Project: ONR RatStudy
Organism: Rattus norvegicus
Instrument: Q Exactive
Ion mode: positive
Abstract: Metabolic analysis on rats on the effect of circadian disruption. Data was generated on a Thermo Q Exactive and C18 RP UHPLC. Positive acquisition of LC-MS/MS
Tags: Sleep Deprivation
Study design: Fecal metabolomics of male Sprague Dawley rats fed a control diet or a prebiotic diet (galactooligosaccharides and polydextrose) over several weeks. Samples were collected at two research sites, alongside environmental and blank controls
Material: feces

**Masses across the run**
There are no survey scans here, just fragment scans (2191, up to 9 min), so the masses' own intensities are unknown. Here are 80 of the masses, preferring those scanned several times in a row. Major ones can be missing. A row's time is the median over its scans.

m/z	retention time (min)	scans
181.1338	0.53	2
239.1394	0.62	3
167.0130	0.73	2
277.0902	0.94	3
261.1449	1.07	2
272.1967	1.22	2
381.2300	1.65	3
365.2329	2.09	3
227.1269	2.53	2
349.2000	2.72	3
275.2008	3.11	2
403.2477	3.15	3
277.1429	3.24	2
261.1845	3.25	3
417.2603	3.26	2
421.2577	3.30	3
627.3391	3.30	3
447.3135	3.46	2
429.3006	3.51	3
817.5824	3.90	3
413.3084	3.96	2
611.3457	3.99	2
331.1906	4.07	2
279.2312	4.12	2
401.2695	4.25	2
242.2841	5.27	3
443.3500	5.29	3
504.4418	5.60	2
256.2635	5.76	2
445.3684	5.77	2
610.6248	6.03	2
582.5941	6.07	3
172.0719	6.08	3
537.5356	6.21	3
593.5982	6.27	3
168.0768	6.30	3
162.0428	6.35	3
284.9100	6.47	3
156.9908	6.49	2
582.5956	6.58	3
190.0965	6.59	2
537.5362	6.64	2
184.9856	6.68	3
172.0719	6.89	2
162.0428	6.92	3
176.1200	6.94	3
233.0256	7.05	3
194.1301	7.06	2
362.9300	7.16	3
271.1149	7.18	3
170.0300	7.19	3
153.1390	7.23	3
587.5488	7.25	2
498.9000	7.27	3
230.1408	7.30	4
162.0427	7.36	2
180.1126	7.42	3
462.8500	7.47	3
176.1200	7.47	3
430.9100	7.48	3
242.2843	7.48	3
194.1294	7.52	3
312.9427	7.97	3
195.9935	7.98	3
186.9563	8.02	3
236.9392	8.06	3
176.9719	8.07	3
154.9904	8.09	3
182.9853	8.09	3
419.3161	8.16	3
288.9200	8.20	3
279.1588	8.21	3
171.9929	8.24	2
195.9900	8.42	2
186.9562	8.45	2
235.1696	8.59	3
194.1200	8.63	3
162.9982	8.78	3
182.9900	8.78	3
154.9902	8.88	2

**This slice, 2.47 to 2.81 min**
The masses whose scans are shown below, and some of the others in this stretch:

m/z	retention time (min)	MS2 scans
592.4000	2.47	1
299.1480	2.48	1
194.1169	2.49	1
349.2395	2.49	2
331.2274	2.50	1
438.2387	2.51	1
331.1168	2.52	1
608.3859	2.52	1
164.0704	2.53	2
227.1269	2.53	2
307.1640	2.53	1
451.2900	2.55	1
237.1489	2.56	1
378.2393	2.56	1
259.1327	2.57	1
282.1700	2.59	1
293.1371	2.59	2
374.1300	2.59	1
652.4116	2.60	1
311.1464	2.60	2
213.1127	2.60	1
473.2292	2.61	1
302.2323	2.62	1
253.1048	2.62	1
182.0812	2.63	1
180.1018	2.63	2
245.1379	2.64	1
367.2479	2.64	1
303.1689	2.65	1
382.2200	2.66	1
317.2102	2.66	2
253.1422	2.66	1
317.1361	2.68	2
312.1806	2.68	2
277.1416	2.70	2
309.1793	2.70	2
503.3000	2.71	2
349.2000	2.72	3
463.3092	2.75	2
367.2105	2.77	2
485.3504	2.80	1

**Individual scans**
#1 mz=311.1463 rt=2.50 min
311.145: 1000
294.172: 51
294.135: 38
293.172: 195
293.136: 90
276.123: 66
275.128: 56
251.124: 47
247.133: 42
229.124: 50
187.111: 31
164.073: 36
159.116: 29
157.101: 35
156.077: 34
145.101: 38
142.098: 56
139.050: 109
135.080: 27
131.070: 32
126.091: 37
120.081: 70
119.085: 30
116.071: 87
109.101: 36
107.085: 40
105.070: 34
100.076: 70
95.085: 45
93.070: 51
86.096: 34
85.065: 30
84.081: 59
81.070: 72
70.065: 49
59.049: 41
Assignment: Precursor loses H2O to 293.136, C2H4O2 to 251.124. By mass alone: 159.116 C12H15+, 157.101 C12H13+, 145.101 C11H13+, 139.050 C6H7N2O2+, 120.081 C8H10N+, 119.085 C9H11+, 116.071 C5H10NO2+, 109.101 C8H13+, 107.085 C8H11+, 105.070 C8H9+, 95.085 C7H11+, 93.070 C7H9+, 86.096 C5H12N+, 84.081 C5H10N+, 81.070 C6H9+, 70.065 C4H8N+, 59.049 C3H7O+. Often a marker: 120.081 (phenylalanine immonium), 86.096 (leucine or isoleucine immonium), 84.081 (lysine or pipecolate immonium); isomers are possible. No confident formula. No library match.

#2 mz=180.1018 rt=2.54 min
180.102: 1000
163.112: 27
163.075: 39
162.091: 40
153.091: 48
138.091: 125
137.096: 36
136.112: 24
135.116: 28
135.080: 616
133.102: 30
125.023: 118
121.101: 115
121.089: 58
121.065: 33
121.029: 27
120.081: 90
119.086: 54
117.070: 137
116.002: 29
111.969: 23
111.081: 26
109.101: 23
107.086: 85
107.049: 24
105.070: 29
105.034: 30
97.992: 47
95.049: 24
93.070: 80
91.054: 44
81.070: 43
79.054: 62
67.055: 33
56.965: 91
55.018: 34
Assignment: Likely formula C10H13NO2 ([M+H]+, ion C10H14NO2+). (p = 0.73).
Peak assignments: 180.102 = C10H14NO2+ precursor; 163.075 = C10H11O2+ loss of NH3; 162.091 = C10H12NO+ loss of H2O; 153.091 = C9H13O2+ loss of HCN; 138.091 = C8H12NO+ loss of C2H2O; 137.096 = C9H13O+ loss of HNCO; 135.080 = C9H11O+ loss of CH3NO; 121.065 = C8H9O+ loss of C2H5NO; 121.029 = C7H5O2+ loss of C3H9N; 120.081 = C8H10N+ loss of C2H4O2; 119.086 = C9H11+ loss of CH3NO2; 117.070 = C9H9+ loss of CH5NO2; 111.081 = C7H11O+ loss of C3H3NO; 107.086 = C8H11+ loss of C2H3NO2; 105.070 = C8H9+ loss of C2H5NO2; 105.034 = C7H5O+ loss of C3H9NO; 93.070 = C7H9+ loss of C3H5NO2; 91.054 = C7H7+ loss of C3H7NO2; 81.070 = C6H9+ loss of C4H5NO2; 79.054 = C6H7+; 67.055 = C5H7+; 55.018 = C3H3O+

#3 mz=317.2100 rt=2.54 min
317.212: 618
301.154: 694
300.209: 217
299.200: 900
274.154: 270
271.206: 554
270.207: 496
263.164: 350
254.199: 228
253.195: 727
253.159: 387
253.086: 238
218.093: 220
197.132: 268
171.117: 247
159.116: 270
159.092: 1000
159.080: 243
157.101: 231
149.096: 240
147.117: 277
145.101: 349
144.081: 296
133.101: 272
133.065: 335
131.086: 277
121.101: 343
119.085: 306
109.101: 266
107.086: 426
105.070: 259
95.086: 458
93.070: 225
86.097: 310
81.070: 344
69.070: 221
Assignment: Precursor loses H2O to 299.200. By mass alone: 171.117 C13H15+, 159.116 C12H15+, 157.101 C12H13+, 149.096 C10H13O+, 147.117 C11H15+, 145.101 C11H13+, 133.101 C10H13+, 131.086 C10H11+, 119.085 C9H11+, 109.101 C8H13+, 107.086 C8H11+, 105.070 C8H9+, 95.086 C7H11+, 93.070 C7H9+, 86.097 C5H12N+, 81.070 C6H9+, 69.070 C5H9+. Often a marker: 86.097 (leucine or isoleucine immonium); isomers are possible. No confident formula. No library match.

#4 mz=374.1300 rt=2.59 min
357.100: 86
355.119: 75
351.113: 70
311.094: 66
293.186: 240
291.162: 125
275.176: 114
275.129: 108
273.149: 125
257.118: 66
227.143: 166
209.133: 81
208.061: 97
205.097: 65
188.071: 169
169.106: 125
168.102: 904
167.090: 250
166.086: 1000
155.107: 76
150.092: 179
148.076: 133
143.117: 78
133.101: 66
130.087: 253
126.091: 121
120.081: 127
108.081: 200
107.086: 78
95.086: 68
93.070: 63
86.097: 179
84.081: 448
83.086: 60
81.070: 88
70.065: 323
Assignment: By mass alone: 133.101 C10H13+, 120.081 C8H10N+, 108.081 C7H10N+, 107.086 C8H11+, 95.086 C7H11+, 93.070 C7H9+, 86.097 C5H12N+, 84.081 C5H10N+, 83.086 C6H11+, 81.070 C6H9+, 70.065 C4H8N+. Often a marker: 86.097 (leucine or isoleucine immonium), 84.081 (lysine or pipecolate immonium), 70.065 (proline immonium); isomers are possible. No confident formula. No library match.

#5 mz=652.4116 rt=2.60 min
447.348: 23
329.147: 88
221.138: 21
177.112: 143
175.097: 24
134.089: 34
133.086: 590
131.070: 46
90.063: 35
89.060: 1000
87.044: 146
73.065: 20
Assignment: [M+NH4]+ of C28H58O15. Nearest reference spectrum HO-PEG14-OH, OCCOCCOCCOCCOCCOCCOCCOCCOCCOCCOCCOCCOCCOCCO; the fit is partial, so an isomer is as likely.
Peak assignments: 221.138 = C10H21O5+; 177.112 = C8H17O4+; 175.097 = C8H15O4+; 133.086 = C6H13O3+; 131.070 = C6H11O3+; 89.060 = C4H9O2+; 87.044 = C4H7O2+; 73.065 = C4H9O+

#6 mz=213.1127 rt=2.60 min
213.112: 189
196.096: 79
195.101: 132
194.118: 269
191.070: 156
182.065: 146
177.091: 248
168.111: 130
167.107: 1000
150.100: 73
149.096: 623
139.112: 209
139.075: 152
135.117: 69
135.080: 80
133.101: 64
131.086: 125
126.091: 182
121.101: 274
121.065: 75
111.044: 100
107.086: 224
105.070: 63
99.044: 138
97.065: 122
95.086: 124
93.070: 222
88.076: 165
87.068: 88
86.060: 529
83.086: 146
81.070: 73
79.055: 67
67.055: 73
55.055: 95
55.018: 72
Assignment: Likely formula C11H16O4 ([M+H]+, ion C11H17O4+). (p = 0.86).
Peak assignments: 213.112 = C11H17O4+ precursor; 195.101 = C11H15O3+ loss of H2O; 177.091 = C11H13O2+ loss of 2 H2O; 167.107 = C10H15O2+ loss of CH2O2; 149.096 = C10H13O+ loss of CH2O2 + H2O; 139.112 = C9H15O+ loss of C2H2O3; 139.075 = C8H11O2+ loss of C3H6O2; 135.117 = C10H15+ loss of CH2O4; 135.080 = C9H11O+ loss of C2H6O3; 133.101 = C10H13+ loss of CH4O4; 131.086 = C10H11+; 121.065 = C8H9O+ loss of C3H8O3; 111.044 = C6H7O2+; 107.086 = C8H11+; 105.070 = C8H9+; 99.044 = C5H7O2+; 97.065 = C6H9O+; 95.086 = C7H11+; 93.070 = C7H9+; 83.086 = C6H11+; 81.070 = C6H9+; 79.055 = C6H7+; 67.055 = C5H7+; 55.055 = C4H7+; 55.018 = C3H3O+

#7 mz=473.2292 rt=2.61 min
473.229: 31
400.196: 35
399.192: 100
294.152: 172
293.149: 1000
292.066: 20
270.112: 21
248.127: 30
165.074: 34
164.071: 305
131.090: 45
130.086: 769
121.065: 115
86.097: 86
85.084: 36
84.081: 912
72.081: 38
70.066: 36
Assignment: By mass alone: 86.097 C5H12N+, 84.081 C5H10N+. Often a marker: 84.081 (lysine or pipecolate immonium); isomers are possible. No confident formula. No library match.

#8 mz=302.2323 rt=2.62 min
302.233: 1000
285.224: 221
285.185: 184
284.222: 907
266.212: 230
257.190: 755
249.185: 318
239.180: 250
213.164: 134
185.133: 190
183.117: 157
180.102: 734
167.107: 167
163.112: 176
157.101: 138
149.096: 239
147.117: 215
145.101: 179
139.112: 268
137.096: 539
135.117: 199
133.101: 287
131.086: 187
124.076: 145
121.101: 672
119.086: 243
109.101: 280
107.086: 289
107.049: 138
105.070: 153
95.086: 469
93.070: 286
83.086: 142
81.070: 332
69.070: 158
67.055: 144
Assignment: Tentative composition C16H32NO4+. (p = 0.78).
Peak assignments: 302.233 = C16H32NO4+ precursor; 284.222 = C16H30NO3+ loss of H2O; 266.212 = C16H28NO2+ loss of 2 H2O; 249.185 = C16H25O2+ loss of 2 H2O + NH3; 213.164 = C16H21+; 185.133 = C14H17+; 163.112 = C11H15O+; 157.101 = C12H13+; 149.096 = C10H13O+; 147.117 = C11H15+; 145.101 = C11H13+; 139.112 = C9H15O+; 137.096 = C9H13O+; 135.117 = C10H15+; 133.101 = C10H13+; 131.086 = C10H11+; 124.076 = C7H10NO+; 119.086 = C9H11+; 109.101 = C8H13+; 107.086 = C8H11+; 107.049 = C7H7O+; 105.070 = C8H9+; 95.086 = C7H11+; 93.070 = C7H9+; 83.086 = C6H11+; 81.070 = C6H9+; 69.070 = C5H9+; 67.055 = C5H7+

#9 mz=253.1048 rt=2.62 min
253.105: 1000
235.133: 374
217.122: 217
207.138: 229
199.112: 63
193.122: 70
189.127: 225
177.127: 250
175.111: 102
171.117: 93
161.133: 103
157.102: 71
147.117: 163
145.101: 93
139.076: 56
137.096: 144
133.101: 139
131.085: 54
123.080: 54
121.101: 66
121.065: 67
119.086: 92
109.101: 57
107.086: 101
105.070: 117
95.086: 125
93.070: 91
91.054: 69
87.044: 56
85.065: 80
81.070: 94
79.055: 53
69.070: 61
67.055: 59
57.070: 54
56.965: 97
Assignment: Likely formula C11H18O5 ([M+Na]+, ion C11H18NaO5+).

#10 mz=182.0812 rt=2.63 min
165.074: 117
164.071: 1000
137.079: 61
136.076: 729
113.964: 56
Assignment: The ion is C9H12NO3+. (p = 0.99).
Peak assignments: 164.071 = C9H10NO2+ loss of H2O; 136.076 = C8H10NO+ loss of CH2O2

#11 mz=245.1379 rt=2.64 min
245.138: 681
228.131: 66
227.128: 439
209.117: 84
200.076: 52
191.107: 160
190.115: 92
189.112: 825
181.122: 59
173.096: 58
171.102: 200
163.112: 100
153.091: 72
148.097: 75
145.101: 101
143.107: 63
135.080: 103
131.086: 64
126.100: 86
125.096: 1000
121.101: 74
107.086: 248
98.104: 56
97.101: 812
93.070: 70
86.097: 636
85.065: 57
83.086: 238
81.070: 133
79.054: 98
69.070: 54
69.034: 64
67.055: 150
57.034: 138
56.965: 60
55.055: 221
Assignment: Precursor loses H2O to 227.128, 3 H2O to 191.107, C6H10O5 to 83.086. By mass alone: 145.101 C11H13+, 131.086 C10H11+, 107.086 C8H11+, 97.101 C7H13+, 93.070 C7H9+, 86.097 C5H12N+, 83.086 C6H11+, 81.070 C6H9+, 79.054 C6H7+, 69.070 C5H9+, 69.034 C4H5O+, 67.055 C5H7+, 57.034 C3H5O+, 55.055 C4H7+. Often a marker: 86.097 (leucine or isoleucine immonium); isomers are possible. No confident formula. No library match.

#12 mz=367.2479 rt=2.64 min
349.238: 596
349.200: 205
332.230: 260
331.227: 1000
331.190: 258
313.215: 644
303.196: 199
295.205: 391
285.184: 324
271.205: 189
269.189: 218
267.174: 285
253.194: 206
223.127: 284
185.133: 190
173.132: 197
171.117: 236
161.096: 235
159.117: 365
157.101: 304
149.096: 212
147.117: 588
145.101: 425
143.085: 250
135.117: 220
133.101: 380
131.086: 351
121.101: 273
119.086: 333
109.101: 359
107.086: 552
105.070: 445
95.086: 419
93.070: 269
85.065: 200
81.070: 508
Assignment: Likely formula C21H34O5 ([M+H]+, ion C21H35O5+). (p = 0.96). Likely class: Steroids and steroid derivatives.
Possible structures for C21H34O5 [M+H]+ (probability): Cortolone, CC12CCC(O)CC1CCC1C2C(=O)CC2(C)C1CCC2(O)C(O)CO 0.36; CC12CC(=O)C3C(CCC4C(O)C(O)CCC43C)C1CCC2C(O)CO (in silico) 0.03; something else 0.61
Peak assignments: 349.238 = C21H33O4+ loss of H2O; 331.227 = C21H31O3+ loss of 2 H2O; 313.215 = C21H29O2+ loss of 3 H2O; 303.196 = C19H27O3+; 295.205 = C21H27O+; 285.184 = C19H25O2+; 271.205 = C19H27O+; 269.189 = C19H25O+; 267.174 = C19H23O+; 253.194 = C19H25+; 185.133 = C14H17+; 173.132 = C13H17+; 171.117 = C13H15+; 161.096 = C11H13O+; 159.117 = C12H15+; 157.101 = C12H13+; 149.096 = C10H13O+; 147.117 = C11H15+; 145.101 = C11H13+; 143.085 = C11H11+; 135.117 = C10H15+; 133.101 = C10H13+; 131.086 = C10H11+; 119.086 = C9H11+; 109.101 = C8H13+; 107.086 = C8H11+; 105.070 = C8H9+; 95.086 = C7H11+; 93.070 = C7H9+; 85.065 = C5H9O+; 81.070 = C6H9+

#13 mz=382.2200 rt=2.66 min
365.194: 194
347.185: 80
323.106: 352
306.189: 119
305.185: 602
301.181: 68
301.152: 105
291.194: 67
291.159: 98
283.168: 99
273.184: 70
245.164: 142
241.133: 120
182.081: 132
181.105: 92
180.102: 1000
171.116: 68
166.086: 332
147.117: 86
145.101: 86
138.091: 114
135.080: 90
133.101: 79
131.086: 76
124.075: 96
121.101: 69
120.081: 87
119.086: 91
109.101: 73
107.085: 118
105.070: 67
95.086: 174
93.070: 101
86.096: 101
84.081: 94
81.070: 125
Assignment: Precursor loses NH3 to 365.194. By mass alone: 147.117 C11H15+, 145.101 C11H13+, 133.101 C10H13+, 131.086 C10H11+, 120.081 C8H10N+, 119.086 C9H11+, 109.101 C8H13+, 107.085 C8H11+, 105.070 C8H9+, 95.086 C7H11+, 93.070 C7H9+, 86.096 C5H12N+, 84.081 C5H10N+, 81.070 C6H9+. No confident formula. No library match.

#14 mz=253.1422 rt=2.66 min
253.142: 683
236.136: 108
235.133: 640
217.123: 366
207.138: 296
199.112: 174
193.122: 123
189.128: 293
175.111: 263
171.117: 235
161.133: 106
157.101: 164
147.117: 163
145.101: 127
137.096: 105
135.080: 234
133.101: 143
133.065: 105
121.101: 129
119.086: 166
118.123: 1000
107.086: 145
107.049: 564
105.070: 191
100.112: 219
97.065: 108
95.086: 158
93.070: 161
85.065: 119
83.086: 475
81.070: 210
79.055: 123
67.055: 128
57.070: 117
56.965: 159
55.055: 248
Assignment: Tentative composition C14H21O4+. (p = 0.55).
Peak assignments: 253.142 = C14H21O4+ precursor; 235.133 = C14H19O3+ loss of H2O; 217.123 = C14H17O2+ loss of 2 H2O; 207.138 = C13H19O2+ loss of CH2O2; 199.112 = C14H15O+ loss of 3 H2O; 193.122 = C12H17O2+ loss of C2H4O2; 189.128 = C13H17O+ loss of CH2O2 + H2O; 175.111 = C12H15O+ loss of C2H6O3; 171.117 = C13H15+; 161.133 = C12H17+ loss of C2H4O4; 157.101 = C12H13+; 147.117 = C11H15+; 145.101 = C11H13+; 137.096 = C9H13O+; 135.080 = C9H11O+; 133.101 = C10H13+; 133.065 = C9H9O+; 119.086 = C9H11+; 107.086 = C8H11+; 107.049 = C7H7O+; 105.070 = C8H9+; 97.065 = C6H9O+; 95.086 = C7H11+; 93.070 = C7H9+; 85.065 = C5H9O+; 83.086 = C6H11+; 81.070 = C6H9+; 79.055 = C6H7+; 67.055 = C5H7+; 57.070 = C4H9+; 55.055 = C4H7+

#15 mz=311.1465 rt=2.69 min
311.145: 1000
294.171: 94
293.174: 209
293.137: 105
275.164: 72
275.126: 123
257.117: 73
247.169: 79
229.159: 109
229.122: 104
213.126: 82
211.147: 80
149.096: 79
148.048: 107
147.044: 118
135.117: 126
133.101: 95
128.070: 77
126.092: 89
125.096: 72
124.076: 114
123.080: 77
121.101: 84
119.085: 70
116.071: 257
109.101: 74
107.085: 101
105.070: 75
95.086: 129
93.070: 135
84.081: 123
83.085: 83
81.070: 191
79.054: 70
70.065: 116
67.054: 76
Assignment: Precursor loses H2O to 293.137, 2 H2O to 275.126. By mass alone: 135.117 C10H15+, 133.101 C10H13+, 119.085 C9H11+, 116.071 C5H10NO2+, 109.101 C8H13+, 107.085 C8H11+, 105.070 C8H9+, 95.086 C7H11+, 93.070 C7H9+, 84.081 C5H10N+, 83.085 C6H11+, 81.070 C6H9+, 79.054 C6H7+, 70.065 C4H8N+, 67.054 C5H7+. Often a marker: 84.081 (lysine or pipecolate immonium), 70.065 (proline immonium); isomers are possible. No confident formula. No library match.

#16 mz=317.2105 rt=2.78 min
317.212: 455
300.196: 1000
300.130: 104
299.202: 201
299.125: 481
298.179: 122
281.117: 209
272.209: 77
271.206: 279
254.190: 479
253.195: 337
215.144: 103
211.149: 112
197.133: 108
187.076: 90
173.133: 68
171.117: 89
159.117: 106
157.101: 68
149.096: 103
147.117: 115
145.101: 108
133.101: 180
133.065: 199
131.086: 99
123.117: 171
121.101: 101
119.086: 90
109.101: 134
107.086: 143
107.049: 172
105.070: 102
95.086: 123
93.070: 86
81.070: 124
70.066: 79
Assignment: The ion is C20H29O3+. (p = 0.97).
Peak assignments: 317.212 = C20H29O3+ precursor; 299.202 = C20H27O2+ loss of H2O; 271.206 = C19H27O+ loss of CH2O2; 253.195 = C19H25+ loss of CH2O2 + H2O; 215.144 = C15H19O+; 211.149 = C16H19+; 197.133 = C15H17+; 187.076 = C12H11O2+; 173.133 = C13H17+; 171.117 = C13H15+; 159.117 = C12H15+; 157.101 = C12H13+; 149.096 = C10H13O+; 147.117 = C11H15+; 145.101 = C11H13+; 133.101 = C10H13+; 133.065 = C9H9O+; 131.086 = C10H11+; 123.117 = C9H15+; 119.086 = C9H11+; 109.101 = C8H13+; 107.086 = C8H11+; 107.049 = C7H7O+; 105.070 = C8H9+; 95.086 = C7H11+; 93.070 = C7H9+; 81.070 = C6H9+

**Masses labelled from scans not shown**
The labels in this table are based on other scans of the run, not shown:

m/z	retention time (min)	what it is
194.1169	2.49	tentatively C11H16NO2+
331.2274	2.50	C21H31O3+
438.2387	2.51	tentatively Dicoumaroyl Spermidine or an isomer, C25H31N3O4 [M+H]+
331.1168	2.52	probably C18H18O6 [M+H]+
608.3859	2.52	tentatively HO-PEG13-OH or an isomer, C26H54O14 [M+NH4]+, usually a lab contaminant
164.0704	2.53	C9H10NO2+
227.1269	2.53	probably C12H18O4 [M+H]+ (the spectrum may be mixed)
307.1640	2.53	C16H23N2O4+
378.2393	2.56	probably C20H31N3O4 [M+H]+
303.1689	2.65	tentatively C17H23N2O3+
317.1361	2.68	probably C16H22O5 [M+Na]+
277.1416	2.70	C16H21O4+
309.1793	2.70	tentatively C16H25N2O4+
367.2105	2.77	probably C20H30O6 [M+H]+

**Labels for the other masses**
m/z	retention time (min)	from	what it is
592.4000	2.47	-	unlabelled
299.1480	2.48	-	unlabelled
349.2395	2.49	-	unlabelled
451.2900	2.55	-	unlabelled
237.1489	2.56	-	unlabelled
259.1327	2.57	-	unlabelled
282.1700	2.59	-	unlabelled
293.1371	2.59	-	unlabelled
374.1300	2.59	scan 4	unlabelled
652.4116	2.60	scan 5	tentatively HO-PEG14-OH or an isomer, C28H58O15 [M+NH4]+, usually a lab contaminant
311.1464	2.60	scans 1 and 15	unlabelled
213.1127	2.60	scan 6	probably C11H16O4 [M+H]+
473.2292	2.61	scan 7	unlabelled
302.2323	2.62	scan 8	tentatively C16H32NO4+
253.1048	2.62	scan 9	probably C11H18O5 [M+Na]+
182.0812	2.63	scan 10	C9H12NO3+
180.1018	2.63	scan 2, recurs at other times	probably C10H13NO2 [M+H]+ (perhaps background, or a peak's tail)
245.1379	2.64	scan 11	unlabelled
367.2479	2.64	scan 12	probably C21H34O5 [M+H]+
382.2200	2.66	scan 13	unlabelled
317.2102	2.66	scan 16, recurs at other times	C20H29O3+ (perhaps background, or a peak's tail)
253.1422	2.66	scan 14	tentatively C14H21O4+
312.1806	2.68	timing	probably [M+NH4]+ of the molecule that gives 317.1361 (C16H22O5)
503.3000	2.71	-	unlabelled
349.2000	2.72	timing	probably [M+H-H2O]+ of the molecule that gives 367.2105 (C20H30O6)
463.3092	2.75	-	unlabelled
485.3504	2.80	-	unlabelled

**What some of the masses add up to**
- At 2.68 min, 2 masses probably come from one molecule, C16H22O5: 317.1361 [M+Na]+ and 312.1806 [M+NH4]+.
- At 2.77 min, 2 masses probably come from one molecule, C20H30O6: 367.2105 [M+H]+ and 349.2000 [M+H-H2O]+.